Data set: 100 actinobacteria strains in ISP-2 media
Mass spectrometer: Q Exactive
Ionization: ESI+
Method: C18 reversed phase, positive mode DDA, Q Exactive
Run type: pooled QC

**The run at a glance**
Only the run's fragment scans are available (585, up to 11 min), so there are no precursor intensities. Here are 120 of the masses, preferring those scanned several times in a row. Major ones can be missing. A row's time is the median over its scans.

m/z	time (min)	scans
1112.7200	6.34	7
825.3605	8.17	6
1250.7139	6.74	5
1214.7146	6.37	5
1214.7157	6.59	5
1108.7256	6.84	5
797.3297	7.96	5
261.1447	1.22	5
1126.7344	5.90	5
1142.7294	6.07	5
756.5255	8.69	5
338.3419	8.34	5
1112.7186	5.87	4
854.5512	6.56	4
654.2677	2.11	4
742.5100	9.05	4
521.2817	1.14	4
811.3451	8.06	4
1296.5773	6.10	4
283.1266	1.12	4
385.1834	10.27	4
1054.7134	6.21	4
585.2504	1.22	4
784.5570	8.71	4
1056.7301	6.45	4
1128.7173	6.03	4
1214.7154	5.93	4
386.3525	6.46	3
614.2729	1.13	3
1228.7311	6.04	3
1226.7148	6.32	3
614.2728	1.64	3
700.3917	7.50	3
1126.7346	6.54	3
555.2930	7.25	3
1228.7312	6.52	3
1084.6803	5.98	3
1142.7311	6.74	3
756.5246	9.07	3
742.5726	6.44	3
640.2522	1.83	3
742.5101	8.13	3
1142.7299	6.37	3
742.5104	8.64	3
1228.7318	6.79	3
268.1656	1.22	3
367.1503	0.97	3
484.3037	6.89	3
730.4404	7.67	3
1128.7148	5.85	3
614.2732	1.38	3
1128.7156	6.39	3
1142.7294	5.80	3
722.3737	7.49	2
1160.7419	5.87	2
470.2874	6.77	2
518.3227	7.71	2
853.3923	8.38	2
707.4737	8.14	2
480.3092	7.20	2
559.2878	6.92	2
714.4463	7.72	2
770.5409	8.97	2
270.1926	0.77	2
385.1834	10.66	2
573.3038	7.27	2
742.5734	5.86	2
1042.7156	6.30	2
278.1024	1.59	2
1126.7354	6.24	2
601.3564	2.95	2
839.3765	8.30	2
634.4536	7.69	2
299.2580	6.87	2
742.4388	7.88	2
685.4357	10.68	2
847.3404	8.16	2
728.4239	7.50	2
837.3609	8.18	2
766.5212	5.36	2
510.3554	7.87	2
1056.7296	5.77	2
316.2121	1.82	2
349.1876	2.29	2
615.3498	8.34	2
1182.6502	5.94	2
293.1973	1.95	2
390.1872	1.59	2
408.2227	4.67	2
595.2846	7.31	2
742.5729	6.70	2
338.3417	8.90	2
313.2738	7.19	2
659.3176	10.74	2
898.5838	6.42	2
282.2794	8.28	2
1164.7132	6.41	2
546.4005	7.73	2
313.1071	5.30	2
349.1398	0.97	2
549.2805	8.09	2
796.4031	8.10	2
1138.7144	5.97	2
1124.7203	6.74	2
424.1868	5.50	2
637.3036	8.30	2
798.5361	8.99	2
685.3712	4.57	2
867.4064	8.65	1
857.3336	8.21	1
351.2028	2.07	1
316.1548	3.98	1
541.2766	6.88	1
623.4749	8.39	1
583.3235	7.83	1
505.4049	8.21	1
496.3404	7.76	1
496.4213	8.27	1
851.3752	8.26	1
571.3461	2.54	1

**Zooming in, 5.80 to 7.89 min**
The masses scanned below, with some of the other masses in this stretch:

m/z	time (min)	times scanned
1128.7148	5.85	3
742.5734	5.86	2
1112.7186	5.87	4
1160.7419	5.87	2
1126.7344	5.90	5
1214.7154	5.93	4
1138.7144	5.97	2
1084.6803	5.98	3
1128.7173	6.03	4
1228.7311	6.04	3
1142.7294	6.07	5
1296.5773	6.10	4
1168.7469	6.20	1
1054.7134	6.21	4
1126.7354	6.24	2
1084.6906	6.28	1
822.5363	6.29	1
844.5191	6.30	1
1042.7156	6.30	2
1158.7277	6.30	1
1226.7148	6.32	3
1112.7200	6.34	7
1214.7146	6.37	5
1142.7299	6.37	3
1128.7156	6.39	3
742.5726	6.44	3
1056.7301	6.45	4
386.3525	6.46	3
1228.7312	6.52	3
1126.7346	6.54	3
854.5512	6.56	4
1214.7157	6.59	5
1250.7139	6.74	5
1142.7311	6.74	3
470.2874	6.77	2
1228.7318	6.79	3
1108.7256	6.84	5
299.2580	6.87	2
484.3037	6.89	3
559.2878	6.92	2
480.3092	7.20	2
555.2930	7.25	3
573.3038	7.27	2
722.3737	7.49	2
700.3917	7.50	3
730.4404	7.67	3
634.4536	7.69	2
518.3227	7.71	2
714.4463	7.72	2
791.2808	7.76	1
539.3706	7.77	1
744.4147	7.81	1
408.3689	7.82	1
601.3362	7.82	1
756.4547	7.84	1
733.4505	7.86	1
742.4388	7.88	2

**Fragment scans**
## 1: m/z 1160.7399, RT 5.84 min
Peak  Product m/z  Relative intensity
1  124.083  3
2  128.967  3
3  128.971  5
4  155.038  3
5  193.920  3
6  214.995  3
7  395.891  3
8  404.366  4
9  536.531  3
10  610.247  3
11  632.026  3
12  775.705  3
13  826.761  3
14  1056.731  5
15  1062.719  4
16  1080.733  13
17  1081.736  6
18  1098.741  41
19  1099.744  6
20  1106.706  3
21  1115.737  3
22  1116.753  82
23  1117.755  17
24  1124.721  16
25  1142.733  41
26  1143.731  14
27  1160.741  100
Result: Tentative composition C59H106N3O19+. This ion alone may not settle the call. Confidence 0.68.

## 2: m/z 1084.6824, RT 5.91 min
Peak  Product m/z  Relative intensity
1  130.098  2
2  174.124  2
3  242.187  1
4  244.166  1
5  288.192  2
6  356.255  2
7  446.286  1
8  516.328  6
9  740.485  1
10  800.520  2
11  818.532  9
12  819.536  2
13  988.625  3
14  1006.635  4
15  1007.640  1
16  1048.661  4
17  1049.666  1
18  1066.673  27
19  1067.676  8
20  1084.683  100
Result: Losses from the precursor: H2O to 1066.673, 2 H2O to 1048.661, C6H6 to 1006.635. Fragments with one fitting formula: 174.124 C7H16N3O2+, 130.098 C5H12N3O+.

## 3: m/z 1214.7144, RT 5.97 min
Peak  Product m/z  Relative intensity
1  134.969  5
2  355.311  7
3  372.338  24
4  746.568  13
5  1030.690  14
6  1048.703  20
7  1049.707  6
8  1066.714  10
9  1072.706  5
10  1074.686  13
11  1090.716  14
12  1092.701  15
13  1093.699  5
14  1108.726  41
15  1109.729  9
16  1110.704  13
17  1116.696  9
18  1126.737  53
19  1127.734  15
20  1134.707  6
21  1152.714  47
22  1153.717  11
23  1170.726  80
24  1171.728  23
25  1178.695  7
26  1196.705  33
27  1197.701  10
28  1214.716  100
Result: Assigned product ions: 1170.726 C60H104N3O19+, 1152.714 C60H102N3O18+, 1126.737 C59H104N3O17+, 1108.726 C59H102N3O16+. [M+H]+ of C61H103N3O21; a weak lead is Malonylniphimycin, CNC(=N)NCCCC=CCCCC(C)CC(C)C1OC(=O)C(C)C(O)C=CC(C)C(O)CC(O)C(C)C(O)CCC(C)C(O)CC2(O)OC(CC(OC(=O)CC(=O)O)CC(O)CC(O)CC(O)C=CC=CC1C)CC(OC(=O)CC(=O)O)C2O or something close to it. Confidence 0.52. Class: Carboxylic acids and derivatives.
Ranked candidates for C61H103N3O21 [M+H]+: 0.18 Malonylniphimycin, CNC(=N)NCCCC=CCCCC(C)CC(C)C1OC(=O)C(C)C(O)C=CC(C)C(O)CC(O)C(C)C(O)CCC(C)C(O)CC2(O)OC(CC(OC(=O)CC(=O)O)CC(O)CC(O)CC(O)C=CC=CC1C)CC(OC(=O)CC(=O)O)C2O; 0.82 none of these

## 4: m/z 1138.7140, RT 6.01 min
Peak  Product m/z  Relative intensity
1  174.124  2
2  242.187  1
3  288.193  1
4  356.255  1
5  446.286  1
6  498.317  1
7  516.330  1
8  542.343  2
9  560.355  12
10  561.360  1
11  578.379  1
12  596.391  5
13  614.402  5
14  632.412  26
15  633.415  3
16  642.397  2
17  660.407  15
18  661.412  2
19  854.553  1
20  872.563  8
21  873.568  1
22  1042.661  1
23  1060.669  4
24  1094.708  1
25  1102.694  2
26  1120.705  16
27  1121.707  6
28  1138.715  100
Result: Peaks explained: 1120.705 C63H98N3O14+, 660.407 C32H58N3O11+, 632.412 C31H58N3O10+. Tentative composition C63H100N3O15+. Confidence 0.51.

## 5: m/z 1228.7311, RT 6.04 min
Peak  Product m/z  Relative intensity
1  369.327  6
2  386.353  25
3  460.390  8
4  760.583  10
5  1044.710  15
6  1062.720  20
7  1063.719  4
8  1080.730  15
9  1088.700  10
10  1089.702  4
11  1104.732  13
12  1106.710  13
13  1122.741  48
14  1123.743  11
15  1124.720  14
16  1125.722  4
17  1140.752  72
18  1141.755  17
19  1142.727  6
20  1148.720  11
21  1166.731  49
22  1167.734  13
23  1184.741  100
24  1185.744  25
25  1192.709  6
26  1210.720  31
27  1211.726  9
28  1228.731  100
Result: Peaks explained: 1184.741 C61H106N3O19+, 1166.731 C61H104N3O18+, 1140.752 C60H106N3O17+, 1122.741 C60H104N3O16+. Ion C62H106N3O21+, likely [M+H]+ of C62H105N3O21; structure open. Confidence 0.90.
Ranked candidates for C62H105N3O21 [M+H]+: 0.16 19-O-malonylniphimycin, CNC(=N)NCCCC=CCCCC(C)CC(C)C1OC(=O)C(C)C(O)C=CC(C)C(O)CC(O)C(C)C(O)CCC(C)C(O)CC2(O)OC(CC(OC(=O)CC(=O)O)CC(O)CC(O)C(C)C(O)C=CC=CC1C)CC(OC(=O)CC(=O)O)C2O; 0.09 Niphimycin D, CN=C(N)NCCCC=CCCCC(C)CC(C)C1OC(=O)C(C)C(O)C=CC(C)C(O)CC(O)C(C)C(O)CCC(C)C(O)CC2(O)OC(CC(O)CC(OC(=O)CC(=O)O)CC(O)C(C)C(O)C=CC=CC1C)CC(OC(=O)CC(=O)O)C2O; 0.04 Niphimycin E, CNC(=N)NCCCC=CCCCC(C)CC(C)C1OC(=O)C(C)C(O)C=CC(C)C(O)CC(O)C(C)C(O)CCC(C)C(OC(=O)CC(=O)O)CC2(O)OC(CC(OC(=O)CC(=O)O)CC(O)CC(O)C(C)C(O)C=CC=CC1C)CC(O)C2O; 0.03 CNC(=N)NCCCC=CCCCC(C)CC(C)C1OC(=O)C(C)C(O)C=CC(C)C(O)CC(O)C(C)C(O)CCC(C)C(O)CC2(O)OC(CC(OC(=O)CC(=O)O)CC(O)CC(O)C(C)C(O)C=CC=CC1C)CC(O)C2OC(=O)CC(=O)O; 0.68 none of these

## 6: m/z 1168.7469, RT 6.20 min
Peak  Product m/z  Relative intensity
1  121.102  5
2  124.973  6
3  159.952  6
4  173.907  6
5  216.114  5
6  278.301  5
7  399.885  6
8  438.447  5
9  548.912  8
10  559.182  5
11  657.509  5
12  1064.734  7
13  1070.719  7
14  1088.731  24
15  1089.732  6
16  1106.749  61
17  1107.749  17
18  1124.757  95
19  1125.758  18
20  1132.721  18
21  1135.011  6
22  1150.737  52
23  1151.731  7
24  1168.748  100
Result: Fragment formulas: 1150.737 C61H104N3O17+, 1124.757 C60H106N3O16+, 1106.749 C60H104N3O15+. Tentative composition C61H106N3O18+. Confidence 0.58.

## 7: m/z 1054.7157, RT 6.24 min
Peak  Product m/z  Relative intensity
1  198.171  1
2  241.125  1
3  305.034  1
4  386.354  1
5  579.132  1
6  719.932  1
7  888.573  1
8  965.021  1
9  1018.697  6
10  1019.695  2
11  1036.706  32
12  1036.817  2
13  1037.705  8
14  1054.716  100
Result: Losses from the precursor: H2O to 1036.706, 2 H2O to 1018.697.

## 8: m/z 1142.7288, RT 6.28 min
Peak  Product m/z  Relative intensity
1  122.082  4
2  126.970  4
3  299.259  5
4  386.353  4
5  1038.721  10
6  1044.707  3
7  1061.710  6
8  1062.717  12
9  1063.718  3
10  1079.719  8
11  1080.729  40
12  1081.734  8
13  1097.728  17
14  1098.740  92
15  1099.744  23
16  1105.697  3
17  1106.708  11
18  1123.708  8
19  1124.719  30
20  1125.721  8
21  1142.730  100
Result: Assigned ions: 1124.719 C59H102N3O17+, 1106.708 C59H100N3O16+, 1098.740 C58H104N3O16+. [M+H]+ of C59H103N3O18; a weak lead is Niphimycin, CNC(=N)NCCCC=CCCCC(C)CC(C)C1OC(=O)C(C)C(O)C=CC(C)C(O)CC(O)C(C)C(O)CCC(C)C(O)CC2(O)OC(CC(OC(=O)CC(=O)O)CC(O)CC(O)C(C)C(O)C=CC=CC1C)CC(O)C2O or something close to it. Confidence 0.52.
Ranked candidates for C59H103N3O18 [M+H]+: 0.25 Niphimycin, CNC(=N)NCCCC=CCCCC(C)CC(C)C1OC(=O)C(C)C(O)C=CC(C)C(O)CC(O)C(C)C(O)CCC(C)C(O)CC2(O)OC(CC(OC(=O)CC(=O)O)CC(O)CC(O)C(C)C(O)C=CC=CC1C)CC(O)C2O; 0.21 Scopafungin, CC(CCCC=CCCCN(C)C(=N)N)CC(C)C1OC(=O)C(C)C(O)C=CC(C)C(O)C(C)C(O)C(C)C(O)CCCC(O)CC2(O)OC(CC(OC(=O)CC(=O)O)CC(O)CC(O)C(C)C(O)C=CC=CC1C)CC(O)C2O; 0.11 niphimycin C, CN=C(N)NCCCC=CCCCC(C)CC(C)C1OC(=O)C(C)C(O)C=CC(C)C(O)CC(O)C(C)C(O)CCC(C)C(O)CC2(O)OC(CC(O)CC(OC(=O)CC(=O)O)CC(O)C(C)C(O)C=CC=CC1C)CC(O)C2O; 0.43 none of these

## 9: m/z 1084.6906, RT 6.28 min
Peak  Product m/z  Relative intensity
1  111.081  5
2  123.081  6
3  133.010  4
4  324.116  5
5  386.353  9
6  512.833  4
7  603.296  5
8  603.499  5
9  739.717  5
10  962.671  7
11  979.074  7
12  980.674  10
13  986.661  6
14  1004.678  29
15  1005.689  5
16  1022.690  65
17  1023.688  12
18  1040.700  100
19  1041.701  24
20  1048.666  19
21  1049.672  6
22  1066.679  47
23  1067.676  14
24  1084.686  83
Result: Losses from the precursor: H2O to 1066.679, CO2 to 1040.700. Fragments with one fitting formula: 123.081 C8H11O+.

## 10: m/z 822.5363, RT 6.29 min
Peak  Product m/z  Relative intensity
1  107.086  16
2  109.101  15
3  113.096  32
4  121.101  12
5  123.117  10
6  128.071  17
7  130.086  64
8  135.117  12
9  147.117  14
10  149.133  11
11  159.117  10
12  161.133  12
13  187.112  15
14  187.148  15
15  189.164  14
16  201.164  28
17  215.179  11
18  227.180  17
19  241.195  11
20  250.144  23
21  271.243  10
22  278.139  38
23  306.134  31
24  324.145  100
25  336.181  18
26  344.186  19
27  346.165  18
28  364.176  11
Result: Tentative composition C45H76NO12+. Confidence 0.54.
Ranked candidates for C45H75NO12 [M+H]+: 0.16 Meridamycin, CCC1=CCC(C(C)=CC(C)C(C)O)OC(=O)C2CCCCN2C(=O)C(=O)C2(O)OC(CCC2C)CC(O)C(C)C(O)CC(O)CC(O)C(C)=CC(C)CC(C)C1O; 0.84 none of these

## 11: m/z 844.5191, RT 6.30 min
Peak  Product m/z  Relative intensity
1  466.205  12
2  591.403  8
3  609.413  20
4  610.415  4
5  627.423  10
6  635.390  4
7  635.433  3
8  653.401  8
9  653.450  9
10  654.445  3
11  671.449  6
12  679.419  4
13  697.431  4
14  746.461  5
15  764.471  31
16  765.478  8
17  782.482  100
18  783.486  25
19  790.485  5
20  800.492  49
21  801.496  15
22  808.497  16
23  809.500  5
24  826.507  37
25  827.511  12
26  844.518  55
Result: Assigned product ions: 826.507 C45H73NNaO11+, 800.492 C43H71NNaO11+, 653.450 C33H65O12+, 627.423 C36H60NaO7+, 609.413 C36H58NaO6+, 466.205 C21H33NNaO9+. Tentative composition C45H75NNaO12+. Confidence 0.54.

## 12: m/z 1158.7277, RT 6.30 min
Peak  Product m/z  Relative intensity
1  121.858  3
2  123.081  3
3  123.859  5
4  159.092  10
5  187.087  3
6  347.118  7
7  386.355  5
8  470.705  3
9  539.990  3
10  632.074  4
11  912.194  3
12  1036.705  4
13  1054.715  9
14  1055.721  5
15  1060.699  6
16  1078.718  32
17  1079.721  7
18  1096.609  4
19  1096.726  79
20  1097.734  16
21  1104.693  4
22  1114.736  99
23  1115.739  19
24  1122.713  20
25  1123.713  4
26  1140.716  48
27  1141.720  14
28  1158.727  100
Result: Losses from the precursor: H2O to 1140.716, CO2 to 1114.736. Fragments with one fitting formula: 159.092 C10H11N2+.

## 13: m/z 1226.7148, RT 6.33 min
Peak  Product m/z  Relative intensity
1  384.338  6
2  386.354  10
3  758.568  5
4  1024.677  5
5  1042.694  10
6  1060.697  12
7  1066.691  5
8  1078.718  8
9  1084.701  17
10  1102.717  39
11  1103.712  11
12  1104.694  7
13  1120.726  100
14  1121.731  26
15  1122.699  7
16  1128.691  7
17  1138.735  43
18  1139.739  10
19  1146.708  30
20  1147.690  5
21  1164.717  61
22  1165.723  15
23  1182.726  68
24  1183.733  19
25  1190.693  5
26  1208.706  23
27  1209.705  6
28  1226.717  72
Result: Losses from the precursor: H2O to 1208.706, CO2 to 1182.726.

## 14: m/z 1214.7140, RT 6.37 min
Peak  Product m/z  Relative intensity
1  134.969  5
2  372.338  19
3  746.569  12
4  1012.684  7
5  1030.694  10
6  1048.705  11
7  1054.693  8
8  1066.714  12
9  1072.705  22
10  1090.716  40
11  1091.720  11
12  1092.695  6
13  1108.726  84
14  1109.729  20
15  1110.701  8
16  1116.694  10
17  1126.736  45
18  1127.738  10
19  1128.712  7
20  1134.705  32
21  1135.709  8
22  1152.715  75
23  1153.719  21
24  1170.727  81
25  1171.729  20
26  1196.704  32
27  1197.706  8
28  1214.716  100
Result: Assigned ions: 1170.727 C60H104N3O19+, 1152.715 C60H102N3O18+, 1108.726 C59H102N3O16+. [M+H]+ of C61H103N3O21; a weak lead is Malonylniphimycin, CNC(=N)NCCCC=CCCCC(C)CC(C)C1OC(=O)C(C)C(O)C=CC(C)C(O)CC(O)C(C)C(O)CCC(C)C(O)CC2(O)OC(CC(OC(=O)CC(=O)O)CC(O)CC(O)CC(O)C=CC=CC1C)CC(OC(=O)CC(=O)O)C2O or something close to it. Confidence 0.52. Class: Carboxylic acids and derivatives.
Ranked candidates for C61H103N3O21 [M+H]+: 0.18 Malonylniphimycin, CNC(=N)NCCCC=CCCCC(C)CC(C)C1OC(=O)C(C)C(O)C=CC(C)C(O)CC(O)C(C)C(O)CCC(C)C(O)CC2(O)OC(CC(OC(=O)CC(=O)O)CC(O)CC(O)CC(O)C=CC=CC1C)CC(OC(=O)CC(=O)O)C2O; 0.82 none of these

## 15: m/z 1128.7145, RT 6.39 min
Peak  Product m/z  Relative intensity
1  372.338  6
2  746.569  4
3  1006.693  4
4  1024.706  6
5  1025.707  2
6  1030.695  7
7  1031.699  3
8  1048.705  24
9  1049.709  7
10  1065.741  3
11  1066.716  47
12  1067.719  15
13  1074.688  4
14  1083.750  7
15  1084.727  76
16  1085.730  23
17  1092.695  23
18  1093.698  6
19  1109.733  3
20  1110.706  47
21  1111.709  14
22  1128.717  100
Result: Fragments: 1110.706 C58H100N3O17+, 1092.695 C58H98N3O16+, 1084.727 C57H102N3O16+, 1066.716 C57H100N3O15+, 1048.705 C57H98N3O14+, 1030.695 C57H96N3O13+. Ion C58H102N3O18+, likely [M+H]+ of C58H101N3O18; structure open. Confidence 0.85.

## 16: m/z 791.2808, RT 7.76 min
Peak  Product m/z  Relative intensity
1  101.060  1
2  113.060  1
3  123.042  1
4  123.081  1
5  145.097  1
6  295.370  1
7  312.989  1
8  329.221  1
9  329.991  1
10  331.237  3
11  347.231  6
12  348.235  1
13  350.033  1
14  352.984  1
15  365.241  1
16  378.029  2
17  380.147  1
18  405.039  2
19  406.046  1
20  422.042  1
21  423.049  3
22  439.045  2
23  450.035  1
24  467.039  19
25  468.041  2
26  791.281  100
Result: Fragments with one fitting formula: 123.081 C8H11O+, 101.060 C5H9O2+.

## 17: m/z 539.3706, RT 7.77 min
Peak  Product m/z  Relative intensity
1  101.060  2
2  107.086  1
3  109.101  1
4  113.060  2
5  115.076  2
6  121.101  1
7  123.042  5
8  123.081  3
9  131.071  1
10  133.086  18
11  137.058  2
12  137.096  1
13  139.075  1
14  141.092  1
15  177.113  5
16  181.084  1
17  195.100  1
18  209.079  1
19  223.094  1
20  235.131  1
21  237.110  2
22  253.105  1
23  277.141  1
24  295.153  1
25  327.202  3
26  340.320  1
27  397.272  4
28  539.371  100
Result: Formula candidates: C32H52NaO5+ 0.24. Fragments with one fitting formula: 133.086 C6H13O3+, 123.081 C8H11O+, 115.076 C6H11O2+, 113.060 C6H9O2+, 101.060 C5H9O2+. Often a marker: 133.086 (polyethylene glycol unit); isomers are possible.

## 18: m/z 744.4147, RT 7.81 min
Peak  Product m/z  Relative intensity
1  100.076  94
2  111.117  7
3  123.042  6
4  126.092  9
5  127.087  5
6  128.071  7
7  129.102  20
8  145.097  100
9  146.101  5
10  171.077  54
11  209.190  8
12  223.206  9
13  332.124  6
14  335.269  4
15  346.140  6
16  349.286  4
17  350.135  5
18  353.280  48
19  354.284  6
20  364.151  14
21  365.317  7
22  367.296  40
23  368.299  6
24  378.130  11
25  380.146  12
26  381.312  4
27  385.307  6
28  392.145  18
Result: Assigned product ions: 171.077 C7H11N2O3+, 145.097 C6H13N2O2+, 100.076 C5H10NO+. [M+H]+ of C38H57N5O10; a weak lead is CCCCCCCCCCCC(OC(=O)C(CCCCN(O)C=O)NC(=O)c1coc(-c2ccccc2O)n1)C(C)C(=O)NC1CCCCN(O)C1=O or something close to it. Confidence 0.50. Class: Carboxylic acids and derivatives.
Ranked candidates for C38H57N5O10 [M+H]+: 0.27 CCCCCCCCCCCC(OC(=O)C(CCCCN(O)C=O)NC(=O)c1coc(-c2ccccc2O)n1)C(C)C(=O)NC1CCCCN(O)C1=O; 0.15 Formobactin, CCCCCCCCCC(OC(=O)C(CCCCN(O)C=O)NC(=O)c1nc(-c2ccccc2O)oc1C)C(C)(C)C(=O)NC1CCCCN(O)C1=O; 0.58 none of these

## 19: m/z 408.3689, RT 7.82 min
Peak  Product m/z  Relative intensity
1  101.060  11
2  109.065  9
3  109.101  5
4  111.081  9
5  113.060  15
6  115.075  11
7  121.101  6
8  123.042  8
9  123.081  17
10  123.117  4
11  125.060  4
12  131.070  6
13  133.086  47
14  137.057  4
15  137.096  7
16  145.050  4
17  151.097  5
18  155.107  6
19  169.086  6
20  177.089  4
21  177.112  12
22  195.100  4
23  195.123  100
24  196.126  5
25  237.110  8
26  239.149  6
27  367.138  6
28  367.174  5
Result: Fragment formulas: 195.123 C8H19O5+, 123.081 C8H11O+, 113.060 C6H9O2+. [M+NH4]+ of C22H46O5; a weak lead is 2-[2-[2-(2-tetradecoxyethoxy)ethoxy]ethoxy]ethanol, CCCCCCCCCCCCCCOCCOCCOCCOCCO or something close to it. Confidence 0.66.

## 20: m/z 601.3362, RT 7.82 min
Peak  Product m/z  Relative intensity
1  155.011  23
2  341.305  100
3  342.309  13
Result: Assigned ions: 341.305 C21H41O3+, 155.011 C3H8O5P+. Probably LPI 18:0, C27H53O12P, as [M+H]+. Confidence 0.77.

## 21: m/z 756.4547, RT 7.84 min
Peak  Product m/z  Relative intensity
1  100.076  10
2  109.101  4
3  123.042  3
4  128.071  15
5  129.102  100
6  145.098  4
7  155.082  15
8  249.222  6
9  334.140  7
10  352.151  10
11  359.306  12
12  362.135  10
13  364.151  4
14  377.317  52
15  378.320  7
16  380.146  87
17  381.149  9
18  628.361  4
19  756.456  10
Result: Peaks explained: 380.146 C17H22N3O7+, 377.317 C23H41N2O2+, 129.102 C6H13N2O+. Ion C40H62N5O9+, likely [M+H]+ of C40H61N5O9; structure open. Confidence 0.77.

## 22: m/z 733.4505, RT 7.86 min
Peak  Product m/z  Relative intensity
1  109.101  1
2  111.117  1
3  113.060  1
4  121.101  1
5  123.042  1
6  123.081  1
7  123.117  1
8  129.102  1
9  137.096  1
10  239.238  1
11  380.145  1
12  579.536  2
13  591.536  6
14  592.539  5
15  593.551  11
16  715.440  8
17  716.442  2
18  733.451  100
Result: Losses from the precursor: H2O to 715.440. Fragments with one fitting formula: 123.117 C9H15+, 123.081 C8H11O+, 121.101 C9H13+, 111.117 C8H15+, 109.101 C8H13+.

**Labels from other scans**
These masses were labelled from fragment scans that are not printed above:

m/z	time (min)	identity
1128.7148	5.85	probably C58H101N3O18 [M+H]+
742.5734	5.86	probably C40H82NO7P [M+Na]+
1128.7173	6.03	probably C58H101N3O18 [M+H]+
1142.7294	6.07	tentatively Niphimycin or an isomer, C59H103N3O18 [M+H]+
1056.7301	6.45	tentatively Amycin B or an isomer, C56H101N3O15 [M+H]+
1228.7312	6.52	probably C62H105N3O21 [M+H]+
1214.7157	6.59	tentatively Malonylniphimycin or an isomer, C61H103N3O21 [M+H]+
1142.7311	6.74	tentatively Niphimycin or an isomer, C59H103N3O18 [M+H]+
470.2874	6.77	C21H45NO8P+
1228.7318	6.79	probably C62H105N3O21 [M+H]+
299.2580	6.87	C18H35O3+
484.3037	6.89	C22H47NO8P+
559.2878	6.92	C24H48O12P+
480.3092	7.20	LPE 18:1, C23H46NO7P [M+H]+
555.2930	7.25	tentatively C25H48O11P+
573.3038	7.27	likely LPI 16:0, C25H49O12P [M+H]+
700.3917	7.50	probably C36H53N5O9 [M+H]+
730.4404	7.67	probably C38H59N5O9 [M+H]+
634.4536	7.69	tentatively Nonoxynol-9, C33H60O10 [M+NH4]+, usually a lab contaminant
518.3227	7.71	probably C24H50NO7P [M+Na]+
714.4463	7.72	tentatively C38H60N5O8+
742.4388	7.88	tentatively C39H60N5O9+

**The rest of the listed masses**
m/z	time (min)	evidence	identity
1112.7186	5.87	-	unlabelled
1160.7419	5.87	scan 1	tentatively C59H106N3O19+
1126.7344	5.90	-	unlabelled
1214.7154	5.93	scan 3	tentatively Malonylniphimycin or an isomer, C61H103N3O21 [M+H]+
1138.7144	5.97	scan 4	tentatively C63H100N3O15+
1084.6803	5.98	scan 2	unlabelled
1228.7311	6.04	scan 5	probably C62H105N3O21 [M+H]+
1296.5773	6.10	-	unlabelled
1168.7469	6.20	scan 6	tentatively C61H106N3O18+
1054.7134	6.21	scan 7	unlabelled
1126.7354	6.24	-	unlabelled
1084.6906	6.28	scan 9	unlabelled
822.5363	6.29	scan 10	tentatively C45H76NO12+
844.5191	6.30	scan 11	tentatively C45H75NNaO12+
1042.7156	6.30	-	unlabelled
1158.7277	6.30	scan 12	unlabelled
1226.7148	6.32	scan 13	unlabelled
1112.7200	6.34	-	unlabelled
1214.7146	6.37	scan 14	tentatively Malonylniphimycin or an isomer, C61H103N3O21 [M+H]+
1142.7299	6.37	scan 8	tentatively Niphimycin or an isomer, C59H103N3O18 [M+H]+
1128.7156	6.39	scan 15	probably C58H101N3O18 [M+H]+
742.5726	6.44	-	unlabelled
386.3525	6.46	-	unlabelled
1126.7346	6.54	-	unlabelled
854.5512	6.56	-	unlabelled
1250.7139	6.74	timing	probably [M+Na]+ of the molecule that gives 1228.7318 (C62H105N3O21)
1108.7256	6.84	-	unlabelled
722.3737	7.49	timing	probably [M+Na]+ of the molecule that gives 700.3917 (C36H53N5O9)
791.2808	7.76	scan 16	unlabelled
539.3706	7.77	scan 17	unlabelled
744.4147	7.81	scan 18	tentatively CCCCCCCCCCCC(OC(=O)C(CCCCN(O)C=O)NC(=O)c1coc(-c2ccccc2O)n1)C(C)C(=O)NC1CCCCN(O)C1=O or an isomer, C38H57N5O10 [M+H]+
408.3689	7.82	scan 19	tentatively 2-[2-[2-(2-tetradecoxyethoxy)ethoxy]ethoxy]ethanol or an isomer, C22H46O5 [M+NH4]+, usually a lab contaminant
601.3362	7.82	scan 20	likely LPI 18:0, C27H53O12P [M+H]+
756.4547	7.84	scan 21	probably C40H61N5O9 [M+H]+
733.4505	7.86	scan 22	unlabelled

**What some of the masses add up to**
- At 6.79 min, 2 masses probably come from one molecule, C62H105N3O21: 1228.7318 [M+H]+ and 1250.7139 [M+Na]+.
- At 7.50 min, 2 masses probably come from one molecule, C36H53N5O9: 700.3917 [M+H]+ and 722.3737 [M+Na]+.